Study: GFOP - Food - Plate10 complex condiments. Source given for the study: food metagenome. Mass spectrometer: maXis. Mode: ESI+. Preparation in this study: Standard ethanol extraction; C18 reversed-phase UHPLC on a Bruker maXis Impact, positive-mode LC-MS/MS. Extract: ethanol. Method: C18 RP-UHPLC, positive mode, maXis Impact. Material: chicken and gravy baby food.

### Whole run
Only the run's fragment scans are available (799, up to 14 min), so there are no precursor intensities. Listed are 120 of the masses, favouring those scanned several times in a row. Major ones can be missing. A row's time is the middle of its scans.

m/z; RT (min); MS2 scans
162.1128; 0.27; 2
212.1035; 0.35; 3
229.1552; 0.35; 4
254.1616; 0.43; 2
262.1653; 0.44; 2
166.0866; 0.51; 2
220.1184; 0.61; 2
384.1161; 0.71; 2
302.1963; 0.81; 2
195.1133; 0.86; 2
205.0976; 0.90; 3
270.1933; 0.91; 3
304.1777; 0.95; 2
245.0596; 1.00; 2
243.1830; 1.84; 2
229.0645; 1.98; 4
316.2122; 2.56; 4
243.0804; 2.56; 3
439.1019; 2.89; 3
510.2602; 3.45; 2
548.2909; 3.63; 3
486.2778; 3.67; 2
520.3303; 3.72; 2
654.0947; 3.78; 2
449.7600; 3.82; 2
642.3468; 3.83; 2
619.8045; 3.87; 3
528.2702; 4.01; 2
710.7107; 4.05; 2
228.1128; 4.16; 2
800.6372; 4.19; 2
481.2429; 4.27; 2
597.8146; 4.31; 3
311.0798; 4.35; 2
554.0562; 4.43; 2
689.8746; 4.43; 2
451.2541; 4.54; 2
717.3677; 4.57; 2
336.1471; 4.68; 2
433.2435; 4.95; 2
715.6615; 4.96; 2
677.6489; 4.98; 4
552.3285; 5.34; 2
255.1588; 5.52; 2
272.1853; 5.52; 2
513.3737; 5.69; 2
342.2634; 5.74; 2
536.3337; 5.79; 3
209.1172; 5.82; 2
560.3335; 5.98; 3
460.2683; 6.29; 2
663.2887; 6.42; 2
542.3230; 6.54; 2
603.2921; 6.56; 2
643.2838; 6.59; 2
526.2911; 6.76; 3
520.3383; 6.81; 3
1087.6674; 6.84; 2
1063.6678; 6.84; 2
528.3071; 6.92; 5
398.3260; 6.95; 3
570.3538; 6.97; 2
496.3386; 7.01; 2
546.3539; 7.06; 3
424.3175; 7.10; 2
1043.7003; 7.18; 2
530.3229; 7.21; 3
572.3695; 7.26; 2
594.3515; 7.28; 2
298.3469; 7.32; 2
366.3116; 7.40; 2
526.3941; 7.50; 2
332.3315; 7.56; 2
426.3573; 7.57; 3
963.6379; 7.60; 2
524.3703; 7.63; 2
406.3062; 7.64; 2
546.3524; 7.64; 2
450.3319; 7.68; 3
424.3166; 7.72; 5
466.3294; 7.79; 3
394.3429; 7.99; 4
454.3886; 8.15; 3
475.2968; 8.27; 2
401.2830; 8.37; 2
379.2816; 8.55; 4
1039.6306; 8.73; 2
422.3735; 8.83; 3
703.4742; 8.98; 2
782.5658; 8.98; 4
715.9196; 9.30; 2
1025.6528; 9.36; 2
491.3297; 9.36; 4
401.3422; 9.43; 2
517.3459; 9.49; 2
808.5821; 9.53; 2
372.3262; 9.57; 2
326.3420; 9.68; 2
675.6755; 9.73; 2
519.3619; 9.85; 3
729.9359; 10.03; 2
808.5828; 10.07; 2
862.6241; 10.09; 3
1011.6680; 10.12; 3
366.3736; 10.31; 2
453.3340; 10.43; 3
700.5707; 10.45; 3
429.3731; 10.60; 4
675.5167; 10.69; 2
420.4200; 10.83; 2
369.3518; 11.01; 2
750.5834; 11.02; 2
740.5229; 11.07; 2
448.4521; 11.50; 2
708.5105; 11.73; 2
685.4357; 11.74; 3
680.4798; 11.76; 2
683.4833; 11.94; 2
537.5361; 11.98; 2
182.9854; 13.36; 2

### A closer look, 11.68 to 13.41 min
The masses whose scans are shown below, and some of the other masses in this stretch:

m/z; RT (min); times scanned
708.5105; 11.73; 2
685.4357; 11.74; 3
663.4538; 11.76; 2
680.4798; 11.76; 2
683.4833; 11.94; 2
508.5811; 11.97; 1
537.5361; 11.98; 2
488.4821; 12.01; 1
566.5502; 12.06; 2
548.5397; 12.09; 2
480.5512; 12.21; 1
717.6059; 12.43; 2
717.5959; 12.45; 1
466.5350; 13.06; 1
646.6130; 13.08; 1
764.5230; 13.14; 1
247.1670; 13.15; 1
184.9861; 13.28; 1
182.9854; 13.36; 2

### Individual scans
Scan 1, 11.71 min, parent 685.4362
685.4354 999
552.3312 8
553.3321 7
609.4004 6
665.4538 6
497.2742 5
Tentative composition C42H63NaO4P+. This ion alone may not settle the call.

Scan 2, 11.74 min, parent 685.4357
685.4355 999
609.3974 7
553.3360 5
Tentative composition C42H63NaO4P+. This ion alone may not settle the call.

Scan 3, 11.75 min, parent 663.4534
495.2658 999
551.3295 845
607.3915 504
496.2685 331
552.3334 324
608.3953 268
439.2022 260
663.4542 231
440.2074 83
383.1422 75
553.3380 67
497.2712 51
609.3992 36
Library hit: Tris(2,4-di-tert-butylphenyl)phosphate; C42H63O4P; [M+H]+; CC(C)(C)c1ccc(OP(=O)(Oc2ccc(C(C)(C)C)cc2C(C)(C)C)Oc2ccc(C(C)(C)C)cc2C(C)(C)C)c(C(C)(C)C)c1. (Organic phosphoric acids and derivatives).
Annotated peaks:
  383.1422: C22H24O4P+
  439.2022: C26H32O4P+
  495.2658: C30H40O4P+
  551.3295: C34H48O4P+
  607.3915: C38H56O4P+ (loss of C4H8)
  663.4542: precursor

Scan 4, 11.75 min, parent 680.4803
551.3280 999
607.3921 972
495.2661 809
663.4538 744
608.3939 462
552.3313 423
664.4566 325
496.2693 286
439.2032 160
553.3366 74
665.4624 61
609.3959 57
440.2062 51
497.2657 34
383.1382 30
Comes out with scan 3, and together they fit one molecule, C42H63O4P, as [M+H]+ there and [M+NH4]+ here. Likely Tris(2,4-di-tert-butylphenyl)phosphate, CC(C)(C)c1ccc(OP(=O)(Oc2ccc(C(C)(C)C)cc2C(C)(C)C)Oc2ccc(C(C)(C)C)cc2C(C)(C)C)c(C(C)(C)C)c1 (C42H63O4P, [M+NH4]+). Likely class: Organic phosphoric acids and derivatives.
Annotated peaks:
  439.2032: C26H32O4P+
  495.2661: C30H40O4P+
  551.3280: C34H48O4P+
  607.3921: C38H56O4P+ (loss of C4H11N)
  663.4538: C42H64O4P+ (loss of NH3)
Ranked candidates for C42H63O4P [M+NH4]+:
  Tris(2,4-di-tert-butylphenyl)phosphate, CC(C)(C)c1ccc(OP(=O)(Oc2ccc(C(C)(C)C)cc2C(C)(C)C)Oc2ccc(C(C)(C)C)cc2C(C)(C)C)c(C(C)(C)C)c1 (0.80)
  something else (0.20)

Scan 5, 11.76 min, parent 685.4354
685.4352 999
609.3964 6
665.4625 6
Appears at about the same time as scan 3, and together they fit one molecule, C42H63O4P, as [M+H]+ there and [M+Na]+ here. So this ion is probably C42H63NaO4P+.

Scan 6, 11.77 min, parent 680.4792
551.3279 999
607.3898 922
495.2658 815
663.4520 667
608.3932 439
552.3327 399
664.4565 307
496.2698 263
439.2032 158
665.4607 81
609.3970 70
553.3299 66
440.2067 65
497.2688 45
Comes out with scan 3, and the two masses fit one molecule, C42H63O4P, as [M+H]+ there and [M+NH4]+ here. Likely Tris(2,4-di-tert-butylphenyl)phosphate, CC(C)(C)c1ccc(OP(=O)(Oc2ccc(C(C)(C)C)cc2C(C)(C)C)Oc2ccc(C(C)(C)C)cc2C(C)(C)C)c(C(C)(C)C)c1 (C42H63O4P, [M+NH4]+). Likely class: Organic phosphoric acids and derivatives.
Annotated peaks:
  439.2032: C26H32O4P+
  495.2658: C30H40O4P+
  551.3279: C34H48O4P+
  607.3898: C38H56O4P+ (loss of C4H11N)
  663.4520: C42H64O4P+ (loss of NH3)
Ranked candidates for C42H63O4P [M+NH4]+:
  Tris(2,4-di-tert-butylphenyl)phosphate, CC(C)(C)c1ccc(OP(=O)(Oc2ccc(C(C)(C)C)cc2C(C)(C)C)Oc2ccc(C(C)(C)C)cc2C(C)(C)C)c(C(C)(C)C)c1 (0.83)
  something else (0.17)

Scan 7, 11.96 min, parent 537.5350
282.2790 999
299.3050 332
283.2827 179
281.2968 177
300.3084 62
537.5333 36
[M+H]+ of C34H68N2O2; a weak lead is N-[2-(hexadecanoylamino)ethyl]hexadecanamide, CCCCCCCCCCCCCCCC(=O)NCCNC(=O)CCCCCCCCCCCCCCC or something close to it. Likely class: Fatty Acyls.
Annotated peaks:
  281.2968: C18H37N2+
  282.2790: C18H36NO+
  299.3050: C18H39N2O+
  537.5333: precursor

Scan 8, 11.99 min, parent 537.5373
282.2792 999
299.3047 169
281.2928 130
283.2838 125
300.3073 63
[M+H]+ of C34H68N2O2; a weak lead is N-[2-(hexadecanoylamino)ethyl]hexadecanamide, CCCCCCCCCCCCCCCC(=O)NCCNC(=O)CCCCCCCCCCCCCCC or something close to it. Likely class: Fatty Acyls.
Annotated peaks:
  281.2928: C18H37N2+
  282.2792: C18H36NO+
  299.3047: C18H39N2O+

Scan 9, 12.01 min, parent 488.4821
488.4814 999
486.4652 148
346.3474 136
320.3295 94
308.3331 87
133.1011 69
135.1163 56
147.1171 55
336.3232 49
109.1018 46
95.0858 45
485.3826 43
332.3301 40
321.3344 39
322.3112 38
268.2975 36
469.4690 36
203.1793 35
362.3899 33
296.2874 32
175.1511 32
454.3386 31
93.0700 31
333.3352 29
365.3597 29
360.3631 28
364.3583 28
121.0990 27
Tentative composition C33H62NO+.
Annotated peaks:
  93.0700: C7H9+
  95.0858: C7H11+
  109.1018: C8H13+
  133.1011: C10H13+
  135.1163: C10H15+
  147.1171: C11H15+
  203.1793: C15H23+
  308.3331: C21H42N+
  320.3295: C22H42N+
  322.3112: C21H40NO+
  332.3301: C23H42N+
  346.3474: C24H44N+
  360.3631: C25H46N+
  364.3583: C24H46NO+
  488.4814: precursor
Ranked candidates for C33H61NO [M+H]+:
  CC(C)CCCC(C)C1CCC2C3CCC4CC(NCCCCCCO)CCC4(C)C3CCC12C (0.23)
  something else (0.77)

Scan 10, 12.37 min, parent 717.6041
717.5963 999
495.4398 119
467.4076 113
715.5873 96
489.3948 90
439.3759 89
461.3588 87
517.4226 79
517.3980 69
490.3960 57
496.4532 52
Ion C43H82NaO6+, likely [M+Na]+ of C43H82O6; structure open. Likely class: Glycerolipids.
Annotated peaks:
  461.3588: C27H50NaO4+
  489.3948: C29H54NaO4+
  517.4226: C31H58NaO4+
  717.5963: precursor

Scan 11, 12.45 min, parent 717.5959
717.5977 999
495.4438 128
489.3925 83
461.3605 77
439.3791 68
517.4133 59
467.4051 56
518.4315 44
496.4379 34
Ion C43H82NaO6+, likely [M+Na]+ of C43H82O6; structure open. Likely class: Glycerolipids.
Annotated peaks:
  461.3605: C27H50NaO4+
  467.4051: C27H56NaO4+
  489.3925: C29H54NaO4+
  495.4438: C31H59O4+
  717.5977: precursor

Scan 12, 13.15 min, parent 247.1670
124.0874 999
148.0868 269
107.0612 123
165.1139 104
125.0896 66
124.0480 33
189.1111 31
Tentative composition C12H19N6+.
Annotated peaks:
  107.0612: C6H7N2+
  124.0874: C6H10N3+
  148.0868: C8H10N3+ (loss of C4H9N3)
  165.1139: C8H13N4+ (loss of C4H6N2)

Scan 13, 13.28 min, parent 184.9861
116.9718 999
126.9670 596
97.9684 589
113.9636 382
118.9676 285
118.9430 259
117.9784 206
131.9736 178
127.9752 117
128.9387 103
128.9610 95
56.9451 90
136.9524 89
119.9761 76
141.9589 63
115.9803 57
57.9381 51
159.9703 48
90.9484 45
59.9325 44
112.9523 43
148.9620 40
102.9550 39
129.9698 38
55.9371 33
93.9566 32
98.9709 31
Reads as inorganic or metal-containing ion.

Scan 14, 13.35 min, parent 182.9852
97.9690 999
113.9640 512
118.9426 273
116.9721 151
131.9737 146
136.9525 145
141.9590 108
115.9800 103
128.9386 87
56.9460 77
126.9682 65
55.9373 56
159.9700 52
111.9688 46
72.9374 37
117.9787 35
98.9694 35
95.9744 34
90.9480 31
Reads as inorganic or metal-containing ion.

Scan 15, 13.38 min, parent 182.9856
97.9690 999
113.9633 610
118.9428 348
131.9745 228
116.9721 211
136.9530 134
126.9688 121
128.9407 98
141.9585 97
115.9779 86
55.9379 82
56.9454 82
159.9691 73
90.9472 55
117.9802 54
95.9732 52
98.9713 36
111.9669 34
Reads as inorganic or metal-containing ion.

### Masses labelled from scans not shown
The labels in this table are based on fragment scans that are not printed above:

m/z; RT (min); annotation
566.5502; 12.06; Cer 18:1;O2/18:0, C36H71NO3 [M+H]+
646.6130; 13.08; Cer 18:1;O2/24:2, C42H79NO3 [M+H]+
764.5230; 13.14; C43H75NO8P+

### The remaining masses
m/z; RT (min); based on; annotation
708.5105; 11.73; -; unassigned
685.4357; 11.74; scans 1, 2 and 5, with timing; probably [M+Na]+ of the molecule that gives 663.4538 (putatively Tris(2,4-di-tert-butylphenyl)phosphate), usually a lab contaminant
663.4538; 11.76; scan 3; putatively Tris(2,4-di-tert-butylphenyl)phosphate, C42H63O4P [M+H]+, usually a lab contaminant
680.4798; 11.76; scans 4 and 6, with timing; probably [M+NH4]+ of the molecule that gives 663.4538 (putatively Tris(2,4-di-tert-butylphenyl)phosphate), usually a lab contaminant
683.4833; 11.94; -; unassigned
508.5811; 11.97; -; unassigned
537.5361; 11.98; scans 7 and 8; tentatively N-[2-(hexadecanoylamino)ethyl]hexadecanamide or an isomer, C34H68N2O2 [M+H]+, usually a lab contaminant
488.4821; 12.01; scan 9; tentatively C33H62NO+
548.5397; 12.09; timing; probably [M+H-H2O]+ of the molecule that gives 566.5502 (Cer 18:1;O2/18:0)
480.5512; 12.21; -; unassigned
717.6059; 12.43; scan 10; probably C43H82O6 [M+Na]+
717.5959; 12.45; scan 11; probably C43H82O6 [M+Na]+
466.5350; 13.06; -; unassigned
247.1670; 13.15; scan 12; tentatively C12H19N6+
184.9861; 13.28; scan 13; probably an inorganic or metal-containing ion
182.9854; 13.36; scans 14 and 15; probably an inorganic or metal-containing ion

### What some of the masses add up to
- At 11.76 min, 3 masses probably come from one molecule, putatively Tris(2,4-di-tert-butylphenyl)phosphate (C42H63O4P), usually a lab contaminant: 663.4538 [M+H]+, 685.4357 [M+Na]+ and 680.4798 [M+NH4]+.
- At 12.06 min, 2 masses probably come from one molecule, Cer 18:1;O2/18:0 (C36H71NO3): 566.5502 [M+H]+ and 548.5397 [M+H-H2O]+.